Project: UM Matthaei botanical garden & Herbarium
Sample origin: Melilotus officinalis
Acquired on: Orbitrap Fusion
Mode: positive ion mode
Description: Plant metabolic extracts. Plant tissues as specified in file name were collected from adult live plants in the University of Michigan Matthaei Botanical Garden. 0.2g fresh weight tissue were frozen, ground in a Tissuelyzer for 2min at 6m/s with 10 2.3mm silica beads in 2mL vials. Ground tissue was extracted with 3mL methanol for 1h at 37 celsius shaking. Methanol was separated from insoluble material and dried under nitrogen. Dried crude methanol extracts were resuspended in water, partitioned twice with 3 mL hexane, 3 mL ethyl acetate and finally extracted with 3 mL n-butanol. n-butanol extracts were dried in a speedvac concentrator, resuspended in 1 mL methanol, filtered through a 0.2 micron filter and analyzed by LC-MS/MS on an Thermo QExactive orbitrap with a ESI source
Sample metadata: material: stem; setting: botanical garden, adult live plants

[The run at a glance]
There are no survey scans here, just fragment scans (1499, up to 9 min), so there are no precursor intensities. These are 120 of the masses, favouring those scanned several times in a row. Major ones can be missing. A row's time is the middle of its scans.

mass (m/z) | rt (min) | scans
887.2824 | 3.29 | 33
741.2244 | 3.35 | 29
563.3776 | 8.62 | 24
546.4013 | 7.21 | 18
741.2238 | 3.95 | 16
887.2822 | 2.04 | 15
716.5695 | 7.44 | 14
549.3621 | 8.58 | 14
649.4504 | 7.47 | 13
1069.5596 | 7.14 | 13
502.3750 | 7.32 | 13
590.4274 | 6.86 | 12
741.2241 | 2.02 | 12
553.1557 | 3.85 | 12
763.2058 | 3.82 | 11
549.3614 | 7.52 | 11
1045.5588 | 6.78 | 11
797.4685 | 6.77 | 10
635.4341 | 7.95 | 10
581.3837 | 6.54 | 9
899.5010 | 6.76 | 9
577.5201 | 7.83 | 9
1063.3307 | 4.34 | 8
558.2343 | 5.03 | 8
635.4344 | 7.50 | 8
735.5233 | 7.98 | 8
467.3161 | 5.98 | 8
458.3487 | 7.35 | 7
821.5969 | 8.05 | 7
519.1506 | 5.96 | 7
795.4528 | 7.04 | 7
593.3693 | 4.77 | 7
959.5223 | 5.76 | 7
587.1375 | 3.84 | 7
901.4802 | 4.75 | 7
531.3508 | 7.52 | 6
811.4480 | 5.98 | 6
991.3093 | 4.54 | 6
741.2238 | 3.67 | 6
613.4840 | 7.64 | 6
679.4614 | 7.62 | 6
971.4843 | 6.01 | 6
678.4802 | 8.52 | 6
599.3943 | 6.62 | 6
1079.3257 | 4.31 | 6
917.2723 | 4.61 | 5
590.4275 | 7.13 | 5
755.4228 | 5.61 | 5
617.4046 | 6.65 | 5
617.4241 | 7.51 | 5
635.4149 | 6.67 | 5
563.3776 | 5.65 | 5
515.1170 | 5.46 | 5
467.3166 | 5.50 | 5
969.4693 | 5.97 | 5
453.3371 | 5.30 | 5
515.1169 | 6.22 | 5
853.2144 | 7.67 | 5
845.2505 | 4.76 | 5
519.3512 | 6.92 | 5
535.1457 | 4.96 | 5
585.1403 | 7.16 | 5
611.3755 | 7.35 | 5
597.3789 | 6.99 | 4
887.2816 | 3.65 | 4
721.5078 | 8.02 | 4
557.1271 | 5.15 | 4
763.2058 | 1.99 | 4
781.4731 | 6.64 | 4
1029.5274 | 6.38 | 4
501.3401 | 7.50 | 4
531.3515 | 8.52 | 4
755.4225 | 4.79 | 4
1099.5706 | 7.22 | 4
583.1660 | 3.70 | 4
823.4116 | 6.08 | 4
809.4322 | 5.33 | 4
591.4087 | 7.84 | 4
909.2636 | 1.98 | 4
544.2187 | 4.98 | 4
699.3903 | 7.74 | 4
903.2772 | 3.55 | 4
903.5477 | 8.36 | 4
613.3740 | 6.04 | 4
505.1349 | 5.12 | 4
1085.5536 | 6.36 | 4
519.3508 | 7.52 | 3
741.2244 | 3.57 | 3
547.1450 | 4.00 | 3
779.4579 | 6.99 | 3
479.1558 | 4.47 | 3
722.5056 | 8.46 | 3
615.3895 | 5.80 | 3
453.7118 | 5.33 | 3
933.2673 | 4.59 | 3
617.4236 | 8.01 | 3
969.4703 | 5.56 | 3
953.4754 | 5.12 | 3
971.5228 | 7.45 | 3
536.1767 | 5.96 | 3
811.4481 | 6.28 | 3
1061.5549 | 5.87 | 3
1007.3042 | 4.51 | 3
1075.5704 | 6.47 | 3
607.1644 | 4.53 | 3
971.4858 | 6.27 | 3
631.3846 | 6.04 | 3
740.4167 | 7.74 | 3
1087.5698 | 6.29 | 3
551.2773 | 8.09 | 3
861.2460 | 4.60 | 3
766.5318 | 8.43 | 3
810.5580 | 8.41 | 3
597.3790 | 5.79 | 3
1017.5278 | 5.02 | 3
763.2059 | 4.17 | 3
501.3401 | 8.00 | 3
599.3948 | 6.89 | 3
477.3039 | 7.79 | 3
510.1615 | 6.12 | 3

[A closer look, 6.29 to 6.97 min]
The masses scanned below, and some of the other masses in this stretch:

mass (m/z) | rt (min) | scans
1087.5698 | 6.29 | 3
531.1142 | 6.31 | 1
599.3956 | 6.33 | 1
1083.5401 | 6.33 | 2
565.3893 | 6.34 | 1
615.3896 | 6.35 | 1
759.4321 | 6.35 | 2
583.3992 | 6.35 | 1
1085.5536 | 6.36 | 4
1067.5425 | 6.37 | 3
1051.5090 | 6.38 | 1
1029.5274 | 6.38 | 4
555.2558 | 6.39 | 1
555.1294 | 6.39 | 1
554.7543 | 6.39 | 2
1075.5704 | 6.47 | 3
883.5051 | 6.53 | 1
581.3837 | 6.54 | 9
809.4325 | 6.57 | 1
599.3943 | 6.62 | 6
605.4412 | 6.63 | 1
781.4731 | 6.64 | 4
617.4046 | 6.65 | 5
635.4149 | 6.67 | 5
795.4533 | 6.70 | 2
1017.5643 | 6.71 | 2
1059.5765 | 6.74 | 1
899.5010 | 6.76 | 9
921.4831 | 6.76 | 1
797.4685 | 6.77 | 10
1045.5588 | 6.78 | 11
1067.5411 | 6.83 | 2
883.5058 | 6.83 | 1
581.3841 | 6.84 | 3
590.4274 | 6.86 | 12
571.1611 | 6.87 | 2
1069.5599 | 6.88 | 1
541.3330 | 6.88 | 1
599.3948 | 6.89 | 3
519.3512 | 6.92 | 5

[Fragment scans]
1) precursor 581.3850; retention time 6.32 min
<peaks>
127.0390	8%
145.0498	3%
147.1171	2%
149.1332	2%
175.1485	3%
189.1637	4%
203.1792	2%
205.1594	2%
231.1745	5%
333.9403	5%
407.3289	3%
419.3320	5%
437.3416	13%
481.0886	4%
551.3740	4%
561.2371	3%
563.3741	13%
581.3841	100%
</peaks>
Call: Best ion formula, uncertain: C36H53O6+. Estimated probability 0.65.
Peak assignments: 127.0390: C6H7O3+; 145.0498: C6H9O4+; 147.1171: C11H15+; 149.1332: C11H17+; 175.1485: C13H19+; 189.1637: C14H21+; 203.1792: C15H23+; 205.1594: C14H21O+; 231.1745: C16H23O+; 419.3320: C30H43O+; 437.3416: C30H45O2+; 551.3740: C35H51O5+; 563.3741: C36H51O5+; 581.3841: precursor

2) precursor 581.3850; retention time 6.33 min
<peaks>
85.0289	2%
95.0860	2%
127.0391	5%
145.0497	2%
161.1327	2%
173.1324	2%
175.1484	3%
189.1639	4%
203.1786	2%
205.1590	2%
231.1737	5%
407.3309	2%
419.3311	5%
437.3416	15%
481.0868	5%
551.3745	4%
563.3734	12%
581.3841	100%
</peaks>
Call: Best ion formula, uncertain: C36H53O6+. Estimated probability 0.65.
Peak assignments: 85.0289: C4H5O2+; 95.0860: C7H11+; 127.0391: C6H7O3+; 145.0497: C6H9O4+; 161.1327: C12H17+; 173.1324: C13H17+; 175.1484: C13H19+; 189.1639: C14H21+; 203.1786: C15H23+; 205.1590: C14H21O+; 231.1737: C16H23O+; 407.3309: C29H43O+; 419.3311: C30H43O+; 437.3416: C30H45O2+; 551.3745: C35H51O5+; 563.3734: C36H51O5+; 581.3841: precursor

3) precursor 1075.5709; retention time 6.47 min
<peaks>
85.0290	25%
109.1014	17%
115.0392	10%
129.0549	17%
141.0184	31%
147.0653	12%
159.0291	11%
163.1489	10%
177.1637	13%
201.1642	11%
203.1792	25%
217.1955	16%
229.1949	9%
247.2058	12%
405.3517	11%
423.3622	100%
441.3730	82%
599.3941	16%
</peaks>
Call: Likely CC1OC(OC2CC(C)(C)CC3C4=CCC5C6(C)CCC(OC7OC(C(=O)O)C(O)C(O)C7OC7OC(CO)C(O)C(O)C7OC7OCC(O)C(O)C7O)C(C)(CO)C6CCC5(C)C4(C)CCC23C)C(O)C(O)C1O or a close isomer (C53H86O22, [M+H]+). Estimated probability 0.81.
Peak assignments: 85.0290: C4H5O2+; 109.1014: C8H13+; 115.0392: C5H7O3+; 129.0549: C6H9O3+; 141.0184: C6H5O4+; 147.0653: C6H11O4+; 159.0291: C6H7O5+; 163.1489: C12H19+; 177.1637: C13H21+; 201.1642: C15H21+; 203.1792: C15H23+; 217.1955: C16H25+; 229.1949: C17H25+; 247.2058: C17H27O+; 405.3517: C30H45+; 423.3622: C30H47O+; 441.3730: C30H49O2+; 599.3941: C36H55O7+

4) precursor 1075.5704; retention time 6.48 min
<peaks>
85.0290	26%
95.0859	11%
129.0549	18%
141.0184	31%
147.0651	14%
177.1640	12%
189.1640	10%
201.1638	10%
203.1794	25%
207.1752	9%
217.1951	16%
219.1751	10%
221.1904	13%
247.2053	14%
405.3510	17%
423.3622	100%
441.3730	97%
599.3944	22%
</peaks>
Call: Likely CC1OC(OC2CC(C)(C)CC3C4=CCC5C6(C)CCC(OC7OC(C(=O)O)C(O)C(O)C7OC7OC(CO)C(O)C(O)C7OC7OCC(O)C(O)C7O)C(C)(CO)C6CCC5(C)C4(C)CCC23C)C(O)C(O)C1O or a close isomer (C53H86O22, [M+H]+). Estimated probability 0.82.
Peak assignments: 85.0290: C4H5O2+; 95.0859: C7H11+; 129.0549: C6H9O3+; 141.0184: C6H5O4+; 147.0651: C6H11O4+; 177.1640: C13H21+; 189.1640: C14H21+; 201.1638: C15H21+; 203.1794: C15H23+; 207.1752: C14H23O+; 217.1951: C16H25+; 219.1751: C15H23O+; 221.1904: C15H25O+; 247.2053: C17H27O+; 405.3510: C30H45+; 423.3622: C30H47O+; 441.3730: C30H49O2+; 599.3944: C36H55O7+

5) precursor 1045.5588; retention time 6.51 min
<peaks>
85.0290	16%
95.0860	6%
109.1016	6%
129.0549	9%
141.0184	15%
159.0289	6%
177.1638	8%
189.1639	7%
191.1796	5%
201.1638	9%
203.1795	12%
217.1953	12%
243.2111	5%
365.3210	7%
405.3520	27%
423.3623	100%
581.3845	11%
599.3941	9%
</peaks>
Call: Ion C52H85O21+, likely [M+H]+ of C52H84O21; structure open. Estimated probability 0.90.
Peak assignments: 85.0290: C4H5O2+; 95.0860: C7H11+; 109.1016: C8H13+; 129.0549: C6H9O3+; 141.0184: C6H5O4+; 159.0289: C6H7O5+; 177.1638: C13H21+; 189.1639: C14H21+; 191.1796: C14H23+; 201.1638: C15H21+; 203.1795: C15H23+; 217.1953: C16H25+; 243.2111: C18H27+; 365.3210: C27H41+; 405.3520: C30H45+; 423.3623: C30H47O+; 581.3845: C36H53O6+; 599.3941: C36H55O7+

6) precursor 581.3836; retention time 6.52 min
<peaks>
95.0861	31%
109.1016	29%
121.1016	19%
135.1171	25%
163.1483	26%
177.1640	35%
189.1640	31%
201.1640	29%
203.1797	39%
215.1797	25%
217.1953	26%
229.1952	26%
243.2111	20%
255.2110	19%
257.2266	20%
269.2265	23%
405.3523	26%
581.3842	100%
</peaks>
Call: Best ion formula, uncertain: C36H53O6+. Estimated probability 0.78.
Peak assignments: 95.0861: C7H11+; 109.1016: C8H13+; 121.1016: C9H13+; 135.1171: C10H15+; 163.1483: C12H19+; 177.1640: C13H21+; 189.1640: C14H21+; 201.1640: C15H21+; 203.1797: C15H23+; 215.1797: C16H23+; 217.1953: C16H25+; 229.1952: C17H25+; 243.2111: C18H27+; 255.2110: C19H27+; 257.2266: C19H29+; 269.2265: C20H29+; 405.3523: C30H45+; 581.3842: precursor

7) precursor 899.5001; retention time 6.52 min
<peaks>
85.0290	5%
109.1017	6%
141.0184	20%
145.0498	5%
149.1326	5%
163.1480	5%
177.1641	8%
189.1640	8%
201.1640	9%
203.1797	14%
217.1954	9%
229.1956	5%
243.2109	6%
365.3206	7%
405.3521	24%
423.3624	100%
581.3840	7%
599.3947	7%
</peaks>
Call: Ion C46H75O17+, likely [M+H]+ of C46H74O17; structure open. Estimated probability 0.85.
Peak assignments: 85.0290: C4H5O2+; 109.1017: C8H13+; 141.0184: C6H5O4+; 145.0498: C6H9O4+; 149.1326: C11H17+; 163.1480: C12H19+; 177.1641: C13H21+; 189.1640: C14H21+; 201.1640: C15H21+; 203.1797: C15H23+; 217.1954: C16H25+; 229.1956: C17H25+; 243.2109: C18H27+; 365.3206: C27H41+; 405.3521: C30H45+; 423.3624: C30H47O+; 581.3840: C36H53O6+; 599.3947: C36H55O7+

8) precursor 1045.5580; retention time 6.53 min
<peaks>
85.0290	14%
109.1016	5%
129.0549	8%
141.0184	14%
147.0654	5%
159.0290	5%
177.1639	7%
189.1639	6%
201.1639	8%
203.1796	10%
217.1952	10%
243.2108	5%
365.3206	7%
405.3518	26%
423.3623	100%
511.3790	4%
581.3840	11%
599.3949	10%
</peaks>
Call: Ion C52H85O21+, likely [M+H]+ of C52H84O21; structure open. Estimated probability 0.90.
Peak assignments: 85.0290: C4H5O2+; 109.1016: C8H13+; 129.0549: C6H9O3+; 141.0184: C6H5O4+; 147.0654: C6H11O4+; 159.0290: C6H7O5+; 177.1639: C13H21+; 189.1639: C14H21+; 201.1639: C15H21+; 203.1796: C15H23+; 217.1952: C16H25+; 243.2108: C18H27+; 365.3206: C27H41+; 405.3518: C30H45+; 423.3623: C30H47O+; 511.3790: C33H51O4+; 581.3840: C36H53O6+; 599.3949: C36H55O7+

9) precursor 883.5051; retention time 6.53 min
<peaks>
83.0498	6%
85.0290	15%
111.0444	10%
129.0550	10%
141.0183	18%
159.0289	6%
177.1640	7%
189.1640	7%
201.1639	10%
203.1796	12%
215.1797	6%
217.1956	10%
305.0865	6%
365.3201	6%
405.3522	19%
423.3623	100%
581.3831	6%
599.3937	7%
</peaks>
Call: Ion C46H75O16+, likely [M+H]+ of C46H74O16; structure open. Estimated probability 0.91.
Peak assignments: 83.0498: C5H7O+; 85.0290: C4H5O2+; 111.0444: C6H7O2+; 129.0550: C6H9O3+; 141.0183: C6H5O4+; 159.0289: C6H7O5+; 177.1640: C13H21+; 189.1640: C14H21+; 201.1639: C15H21+; 203.1796: C15H23+; 215.1797: C16H23+; 217.1956: C16H25+; 305.0865: C12H17O9+; 365.3201: C27H41+; 405.3522: C30H45+; 423.3623: C30H47O+; 581.3831: C36H53O6+; 599.3937: C36H55O7+

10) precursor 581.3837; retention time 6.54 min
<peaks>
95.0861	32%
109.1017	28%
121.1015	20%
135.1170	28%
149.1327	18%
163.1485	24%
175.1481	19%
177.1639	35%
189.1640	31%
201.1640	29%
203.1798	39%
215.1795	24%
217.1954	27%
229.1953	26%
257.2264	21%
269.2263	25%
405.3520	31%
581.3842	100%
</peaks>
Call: Best ion formula, uncertain: C36H53O6+. Estimated probability 0.78.
Peak assignments: 95.0861: C7H11+; 109.1017: C8H13+; 121.1015: C9H13+; 135.1170: C10H15+; 149.1327: C11H17+; 163.1485: C12H19+; 175.1481: C13H19+; 177.1639: C13H21+; 189.1640: C14H21+; 201.1640: C15H21+; 203.1798: C15H23+; 215.1795: C16H23+; 217.1954: C16H25+; 229.1953: C17H25+; 257.2264: C19H29+; 269.2263: C20H29+; 405.3520: C30H45+; 581.3842: precursor

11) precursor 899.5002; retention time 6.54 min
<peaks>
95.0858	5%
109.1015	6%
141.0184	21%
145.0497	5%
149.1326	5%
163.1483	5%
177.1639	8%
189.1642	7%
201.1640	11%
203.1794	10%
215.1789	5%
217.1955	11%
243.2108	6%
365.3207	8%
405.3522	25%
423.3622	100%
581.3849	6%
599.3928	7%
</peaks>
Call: Ion C46H75O17+, likely [M+H]+ of C46H74O17; structure open. Estimated probability 0.85.
Peak assignments: 95.0858: C7H11+; 109.1015: C8H13+; 141.0184: C6H5O4+; 145.0497: C6H9O4+; 149.1326: C11H17+; 163.1483: C12H19+; 177.1639: C13H21+; 189.1642: C14H21+; 201.1640: C15H21+; 203.1794: C15H23+; 215.1789: C16H23+; 217.1955: C16H25+; 243.2108: C18H27+; 365.3207: C27H41+; 405.3522: C30H45+; 423.3622: C30H47O+; 581.3849: C36H53O6+; 599.3928: C36H55O7+

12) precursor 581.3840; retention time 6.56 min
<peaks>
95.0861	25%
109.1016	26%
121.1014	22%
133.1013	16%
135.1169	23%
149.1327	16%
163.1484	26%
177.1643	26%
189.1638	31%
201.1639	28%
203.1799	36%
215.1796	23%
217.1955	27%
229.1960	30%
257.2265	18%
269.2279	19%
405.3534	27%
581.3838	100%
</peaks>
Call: Best ion formula, uncertain: C36H53O6+. Estimated probability 0.78.
Peak assignments: 95.0861: C7H11+; 109.1016: C8H13+; 121.1014: C9H13+; 133.1013: C10H13+; 135.1169: C10H15+; 149.1327: C11H17+; 163.1484: C12H19+; 177.1643: C13H21+; 189.1638: C14H21+; 201.1639: C15H21+; 203.1799: C15H23+; 215.1796: C16H23+; 217.1955: C16H25+; 229.1960: C17H25+; 257.2265: C19H29+; 269.2279: C20H29+; 405.3534: C30H45+; 581.3838: precursor

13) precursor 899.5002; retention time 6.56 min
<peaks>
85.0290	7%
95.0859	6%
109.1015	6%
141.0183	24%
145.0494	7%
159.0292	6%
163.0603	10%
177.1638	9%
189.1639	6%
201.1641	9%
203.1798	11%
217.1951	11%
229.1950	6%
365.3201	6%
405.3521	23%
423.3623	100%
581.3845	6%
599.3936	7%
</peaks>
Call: Ion C46H75O17+, likely [M+H]+ of C46H74O17; structure open. Estimated probability 0.85.
Peak assignments: 85.0290: C4H5O2+; 95.0859: C7H11+; 109.1015: C8H13+; 141.0183: C6H5O4+; 145.0494: C6H9O4+; 159.0292: C6H7O5+; 163.0603: C6H11O5+; 177.1638: C13H21+; 189.1639: C14H21+; 201.1641: C15H21+; 203.1798: C15H23+; 217.1951: C16H25+; 229.1950: C17H25+; 365.3201: C27H41+; 405.3521: C30H45+; 423.3623: C30H47O+; 581.3845: C36H53O6+; 599.3936: C36H55O7+

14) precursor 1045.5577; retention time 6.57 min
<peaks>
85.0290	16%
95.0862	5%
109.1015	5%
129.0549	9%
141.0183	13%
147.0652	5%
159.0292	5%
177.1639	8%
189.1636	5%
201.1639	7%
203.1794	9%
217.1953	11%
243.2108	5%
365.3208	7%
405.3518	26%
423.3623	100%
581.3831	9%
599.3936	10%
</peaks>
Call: Ion C52H85O21+, likely [M+H]+ of C52H84O21; structure open. Estimated probability 0.90.
Peak assignments: 85.0290: C4H5O2+; 95.0862: C7H11+; 109.1015: C8H13+; 129.0549: C6H9O3+; 141.0183: C6H5O4+; 147.0652: C6H11O4+; 159.0292: C6H7O5+; 177.1639: C13H21+; 189.1636: C14H21+; 201.1639: C15H21+; 203.1794: C15H23+; 217.1953: C16H25+; 243.2108: C18H27+; 365.3208: C27H41+; 405.3518: C30H45+; 423.3623: C30H47O+; 581.3831: C36H53O6+; 599.3936: C36H55O7+

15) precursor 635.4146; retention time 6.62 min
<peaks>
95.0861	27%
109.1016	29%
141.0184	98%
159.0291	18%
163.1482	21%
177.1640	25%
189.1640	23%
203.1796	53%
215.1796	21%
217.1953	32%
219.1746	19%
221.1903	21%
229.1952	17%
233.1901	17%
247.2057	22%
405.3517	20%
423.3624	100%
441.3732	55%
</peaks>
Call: Ion C36H59O9+, likely [M+H]+ of C36H58O9; structure open. Estimated probability 0.88.
Peak assignments: 95.0861: C7H11+; 109.1016: C8H13+; 141.0184: C6H5O4+; 159.0291: C6H7O5+; 163.1482: C12H19+; 177.1640: C13H21+; 189.1640: C14H21+; 203.1796: C15H23+; 215.1796: C16H23+; 217.1953: C16H25+; 219.1746: C15H23O+; 221.1903: C15H25O+; 229.1952: C17H25+; 233.1901: C16H25O+; 247.2057: C17H27O+; 405.3517: C30H45+; 423.3624: C30H47O+; 441.3732: C30H49O2+
Ranked candidates for C36H58O9 [M+H]+: soyasapogenol B 3-O-beta-glucuronide, CC1(C)CC(O)C2(C)CCC3(C)C(=CCC4C5(C)CCC(OC6OC(C(=O)O)C(O)C(O)C6O)C(C)(CO)C5CCC43C)C2C1 17%; none of these 83%

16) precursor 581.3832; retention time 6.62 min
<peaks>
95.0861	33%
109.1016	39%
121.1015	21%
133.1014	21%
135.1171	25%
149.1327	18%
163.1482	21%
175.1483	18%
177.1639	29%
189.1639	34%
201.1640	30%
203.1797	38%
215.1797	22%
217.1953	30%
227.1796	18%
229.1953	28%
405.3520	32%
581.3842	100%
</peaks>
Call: Best ion formula, uncertain: C36H53O6+. Estimated probability 0.78.
Peak assignments: 95.0861: C7H11+; 109.1016: C8H13+; 121.1015: C9H13+; 133.1014: C10H13+; 135.1171: C10H15+; 149.1327: C11H17+; 163.1482: C12H19+; 175.1483: C13H19+; 177.1639: C13H21+; 189.1639: C14H21+; 201.1640: C15H21+; 203.1797: C15H23+; 215.1797: C16H23+; 217.1953: C16H25+; 227.1796: C17H23+; 229.1953: C17H25+; 405.3520: C30H45+; 581.3842: precursor

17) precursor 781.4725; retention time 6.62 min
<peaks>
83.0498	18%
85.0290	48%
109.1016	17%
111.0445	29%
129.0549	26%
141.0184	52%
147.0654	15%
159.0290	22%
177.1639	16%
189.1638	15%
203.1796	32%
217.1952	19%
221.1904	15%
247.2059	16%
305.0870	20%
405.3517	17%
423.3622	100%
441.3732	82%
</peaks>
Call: Ion C42H69O13+, likely [M+H]+ of C42H68O13; structure open. Estimated probability 0.99. Likely class: Prenol lipids.
Peak assignments: 83.0498: C5H7O+; 85.0290: C4H5O2+; 109.1016: C8H13+; 111.0445: C6H7O2+; 129.0549: C6H9O3+; 141.0184: C6H5O4+; 147.0654: C6H11O4+; 159.0290: C6H7O5+; 177.1639: C13H21+; 189.1638: C14H21+; 203.1796: C15H23+; 217.1952: C16H25+; 221.1904: C15H25O+; 247.2059: C17H27O+; 305.0870: C12H17O9+; 405.3517: C30H45+; 423.3622: C30H47O+; 441.3732: C30H49O2+

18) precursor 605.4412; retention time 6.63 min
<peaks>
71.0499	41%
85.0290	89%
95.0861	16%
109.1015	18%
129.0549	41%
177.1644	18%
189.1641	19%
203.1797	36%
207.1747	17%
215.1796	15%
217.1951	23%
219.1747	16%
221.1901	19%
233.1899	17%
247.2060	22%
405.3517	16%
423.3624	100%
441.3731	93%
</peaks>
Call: Ion C36H61O7+, likely [M+H]+ of C36H60O7; structure open. Estimated probability 0.71.
Peak assignments: 71.0499: C4H7O+; 85.0290: C4H5O2+; 95.0861: C7H11+; 109.1015: C8H13+; 129.0549: C6H9O3+; 177.1644: C13H21+; 189.1641: C14H21+; 203.1797: C15H23+; 207.1747: C14H23O+; 215.1796: C16H23+; 217.1951: C16H25+; 219.1747: C15H23O+; 221.1901: C15H25O+; 233.1899: C16H25O+; 247.2060: C17H27O+; 423.3624: C30H47O+; 441.3731: C30H49O2+

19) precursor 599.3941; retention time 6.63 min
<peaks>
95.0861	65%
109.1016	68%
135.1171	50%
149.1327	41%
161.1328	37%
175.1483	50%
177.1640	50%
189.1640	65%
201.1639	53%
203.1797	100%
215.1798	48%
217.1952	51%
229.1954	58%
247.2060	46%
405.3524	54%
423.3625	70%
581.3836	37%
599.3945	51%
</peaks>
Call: Elutes with scan 15, and together they fit one molecule, C36H58O9, as [M+H]+ there and [M+H-2H2O]+ here. That would make the ion C36H55O7+.
Peak assignments: 95.0861: C7H11+; 109.1016: C8H13+; 135.1171: C10H15+; 149.1327: C11H17+; 161.1328: C12H17+; 175.1483: C13H19+; 177.1640: C13H21+; 189.1640: C14H21+; 201.1639: C15H21+; 203.1797: C15H23+; 215.1798: C16H23+; 217.1952: C16H25+; 229.1954: C17H25+; 247.2060: C17H27O+; 405.3524: C30H45+; 423.3625: C30H47O+; 581.3836: C36H53O6+; 599.3945: precursor

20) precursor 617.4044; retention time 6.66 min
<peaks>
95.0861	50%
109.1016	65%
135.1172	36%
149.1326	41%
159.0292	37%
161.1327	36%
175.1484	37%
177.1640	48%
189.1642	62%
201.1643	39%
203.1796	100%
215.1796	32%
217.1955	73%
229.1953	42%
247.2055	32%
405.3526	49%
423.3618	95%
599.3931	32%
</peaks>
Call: Appears at about the same time as scan 15, and the two masses fit one molecule, C36H58O9, as [M+H]+ there and [M+H-H2O]+ here. So this ion is probably C36H57O8+.
Peak assignments: 95.0861: C7H11+; 109.1016: C8H13+; 135.1172: C10H15+; 149.1326: C11H17+; 159.0292: C6H7O5+; 161.1327: C12H17+; 175.1484: C13H19+; 177.1640: C13H21+; 189.1642: C14H21+; 201.1643: C15H21+; 203.1796: C15H23+; 215.1796: C16H23+; 217.1955: C16H25+; 229.1953: C17H25+; 247.2055: C17H27O+; 405.3526: C30H45+; 423.3618: C30H47O+; 599.3931: C36H55O7+

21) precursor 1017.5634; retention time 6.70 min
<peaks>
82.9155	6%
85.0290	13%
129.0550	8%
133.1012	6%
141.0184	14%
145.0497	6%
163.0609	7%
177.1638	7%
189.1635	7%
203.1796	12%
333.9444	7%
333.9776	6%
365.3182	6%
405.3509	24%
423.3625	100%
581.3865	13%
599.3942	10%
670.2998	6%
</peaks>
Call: Best ion formula, uncertain: C51H85O20+. Estimated probability 0.79. Likely class: Prenol lipids.
Peak assignments: 85.0290: C4H5O2+; 129.0550: C6H9O3+; 133.1012: C10H13+; 141.0184: C6H5O4+; 145.0497: C6H9O4+; 163.0609: C6H11O5+; 177.1638: C13H21+; 189.1635: C14H21+; 203.1796: C15H23+; 405.3509: C30H45+; 423.3625: C30H47O+; 581.3865: C36H53O6+; 599.3942: C36H55O7+

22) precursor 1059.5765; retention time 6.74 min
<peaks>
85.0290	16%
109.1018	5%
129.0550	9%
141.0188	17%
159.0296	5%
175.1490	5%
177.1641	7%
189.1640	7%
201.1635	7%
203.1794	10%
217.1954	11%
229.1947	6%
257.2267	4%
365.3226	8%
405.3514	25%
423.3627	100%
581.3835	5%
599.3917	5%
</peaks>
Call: The ion is C53H87O21+. Estimated probability 0.99.
Peak assignments: 85.0290: C4H5O2+; 109.1018: C8H13+; 129.0550: C6H9O3+; 141.0188: C6H5O4+; 159.0296: C6H7O5+; 175.1490: C13H19+; 177.1641: C13H21+; 189.1640: C14H21+; 201.1635: C15H21+; 203.1794: C15H23+; 217.1954: C16H25+; 229.1947: C17H25+; 405.3514: C30H45+; 423.3627: C30H47O+; 599.3917: C36H55O7+

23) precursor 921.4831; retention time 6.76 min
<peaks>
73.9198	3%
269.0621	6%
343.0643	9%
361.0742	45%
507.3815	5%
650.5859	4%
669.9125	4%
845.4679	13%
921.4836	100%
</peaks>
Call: This mass peaks at the same time as that of scan 7, and together they fit one molecule, C46H74O17, as [M+H]+ there and [M+Na]+ here. The ion is then C46H74NaO17+.
Peak assignments: 269.0621: C10H14NaO7+; 343.0643: C12H16NaO10+; 361.0742: C12H18NaO11+; 921.4836: precursor

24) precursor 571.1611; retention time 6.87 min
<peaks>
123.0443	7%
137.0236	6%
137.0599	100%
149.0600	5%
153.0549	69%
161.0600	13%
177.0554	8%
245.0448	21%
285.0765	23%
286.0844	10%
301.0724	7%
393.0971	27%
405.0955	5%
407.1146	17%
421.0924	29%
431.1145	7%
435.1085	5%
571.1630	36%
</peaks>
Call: Ion C32H27O10+, likely [M+H]+ of C32H26O10; structure open. Estimated probability 0.85. Likely class: Isoflavonoids.
Peak assignments: 123.0443: C7H7O2+; 137.0236: C7H5O3+; 137.0599: C8H9O2+; 149.0600: C9H9O2+; 153.0549: C8H9O3+; 161.0600: C10H9O2+; 177.0554: C10H9O3+; 245.0448: C13H9O5+; 285.0765: C16H13O5+; 286.0844: C16H14O5+•; 301.0724: C16H13O6+; 393.0971: C22H17O7+; 405.0955: C23H17O7+; 407.1146: C23H19O7+; 421.0924: C23H17O8+; 431.1145: C25H19O7+; 435.1085: C24H19O8+; 571.1630: precursor

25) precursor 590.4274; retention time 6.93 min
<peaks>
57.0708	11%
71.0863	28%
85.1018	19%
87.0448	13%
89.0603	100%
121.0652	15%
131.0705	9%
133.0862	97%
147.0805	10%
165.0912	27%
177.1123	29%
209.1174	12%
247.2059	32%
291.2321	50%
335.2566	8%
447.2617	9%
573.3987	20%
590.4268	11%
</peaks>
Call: Tentatively CCCCCCCCCc1ccc(OCCOCCOCCOCCOCCOCCOCCOCCO)cc1 or a related isomer (C31H56O9, [M+NH4]+). Estimated probability 0.52. Likely class: Phenol ethers.
Peak assignments: 57.0708: C4H9+; 71.0863: C5H11+; 85.1018: C6H13+; 87.0448: C4H7O2+; 121.0652: C8H9O+; 131.0705: C6H11O3+; 147.0805: C10H11O+; 165.0912: C10H13O2+; 209.1174: C12H17O3+; 247.2059: C17H27O+; 291.2321: C19H31O2+; 447.2617: C22H39O9+; 573.3987: C31H57O9+; 590.4268: precursor
Ranked candidates for C31H56O9 [M+NH4]+: CCCCCCCCCc1ccc(OCCOCCOCCOCCOCCOCCOCCOCCO)cc1 30%; CCCCCCC(C)(C)c1ccc(OCCOCCOCCOCCOCCOCCOCCOCCO)cc1 20%; none of these 50%

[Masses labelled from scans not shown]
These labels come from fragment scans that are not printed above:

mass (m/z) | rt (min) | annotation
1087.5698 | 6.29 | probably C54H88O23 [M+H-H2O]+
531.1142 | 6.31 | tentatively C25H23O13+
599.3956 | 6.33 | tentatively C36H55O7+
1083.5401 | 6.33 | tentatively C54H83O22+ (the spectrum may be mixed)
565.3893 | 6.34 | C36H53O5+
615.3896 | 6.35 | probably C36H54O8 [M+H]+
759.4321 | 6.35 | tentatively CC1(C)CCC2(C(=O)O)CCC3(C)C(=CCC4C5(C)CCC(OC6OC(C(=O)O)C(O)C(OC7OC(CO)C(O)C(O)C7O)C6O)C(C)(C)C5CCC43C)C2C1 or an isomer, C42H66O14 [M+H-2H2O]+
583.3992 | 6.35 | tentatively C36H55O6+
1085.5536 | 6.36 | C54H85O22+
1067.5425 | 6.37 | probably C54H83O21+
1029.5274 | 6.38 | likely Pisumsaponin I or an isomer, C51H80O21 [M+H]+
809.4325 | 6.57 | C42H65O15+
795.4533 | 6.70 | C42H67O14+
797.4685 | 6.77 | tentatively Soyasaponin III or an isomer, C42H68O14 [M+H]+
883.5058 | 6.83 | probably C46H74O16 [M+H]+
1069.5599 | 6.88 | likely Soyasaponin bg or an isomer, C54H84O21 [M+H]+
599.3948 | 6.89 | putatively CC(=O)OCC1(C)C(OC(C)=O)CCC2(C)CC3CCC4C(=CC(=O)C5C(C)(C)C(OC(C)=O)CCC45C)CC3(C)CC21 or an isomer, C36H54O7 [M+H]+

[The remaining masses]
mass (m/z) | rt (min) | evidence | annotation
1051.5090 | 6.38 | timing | probably [M+Na]+ of the molecule that gives 1029.5274 (likely Pisumsaponin I or an isomer)
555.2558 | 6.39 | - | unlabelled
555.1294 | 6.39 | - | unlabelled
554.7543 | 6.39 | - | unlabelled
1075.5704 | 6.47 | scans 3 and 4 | likely CC1OC(OC2CC(C)(C)CC3C4=CCC5C6(C)CCC(OC7OC(C(=O)O)C(O)C(O)C7OC7OC(CO)C(O)C(O)C7OC7OCC(O)C(O)C7O)C(C)(CO)C6CCC5(C)C4(C)CCC23C)C(O)C(O)C1O or an isomer, C53H86O22 [M+H]+
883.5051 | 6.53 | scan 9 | probably C46H74O16 [M+H]+
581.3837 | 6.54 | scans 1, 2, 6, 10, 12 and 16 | tentatively C36H53O6+
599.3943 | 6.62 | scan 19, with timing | probably [M+H-2H2O]+ of the molecule that gives 635.4149 (C36H58O9)
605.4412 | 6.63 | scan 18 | probably C36H60O7 [M+H]+
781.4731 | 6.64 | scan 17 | probably C42H68O13 [M+H]+
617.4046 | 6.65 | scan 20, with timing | probably [M+H-H2O]+ of the molecule that gives 635.4149 (C36H58O9)
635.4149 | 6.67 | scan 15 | probably C36H58O9 [M+H]+
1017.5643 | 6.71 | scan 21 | tentatively C51H85O20+
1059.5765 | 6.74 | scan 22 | C53H87O21+
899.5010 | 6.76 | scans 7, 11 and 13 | probably C46H74O17 [M+H]+
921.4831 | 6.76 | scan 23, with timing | probably [M+Na]+ of the molecule that gives 899.5010 (C46H74O17)
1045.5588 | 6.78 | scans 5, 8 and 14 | probably C52H84O21 [M+H]+
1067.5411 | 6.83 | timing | probably [M+Na]+ of the molecule that gives 1045.5588 (C52H84O21)
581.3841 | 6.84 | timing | probably [M+H-H2O]+ of the molecule that gives 599.3948 (C36H54O7)
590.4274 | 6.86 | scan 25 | tentatively CCCCCCCCCc1ccc(OCCOCCOCCOCCOCCOCCOCCOCCO)cc1 or an isomer, C31H56O9 [M+NH4]+, usually a lab contaminant
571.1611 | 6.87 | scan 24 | probably C32H26O10 [M+H]+
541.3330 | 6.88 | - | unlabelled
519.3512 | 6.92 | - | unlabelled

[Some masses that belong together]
- At 6.38 min, 2 masses probably come from one molecule, likely Pisumsaponin I or an isomer (C51H80O21): 1029.5274 [M+H]+ and 1051.5090 [M+Na]+.
- At 6.67 min, 3 masses probably come from one molecule, C36H58O9: 635.4149 [M+H]+, 617.4046 [M+H-H2O]+ and 599.3943 [M+H-2H2O]+.
- At 6.76 min, 2 masses probably come from one molecule, C46H74O17: 899.5010 [M+H]+ and 921.4831 [M+Na]+.
- At 6.78 min, 2 masses probably come from one molecule, C52H84O21: 1045.5588 [M+H]+ and 1067.5411 [M+Na]+.
- At 6.89 min, 2 masses probably come from one molecule, putatively CC(=O)OCC1(C)C(OC(C)=O)CCC2(C)CC3CCC4C(=CC(=O)C5C(C)(C)C(OC(C)=O)CCC45C)CC3(C)CC21 or an isomer (C36H54O7): 599.3948 [M+H]+ and 581.3841 [M+H-H2O]+.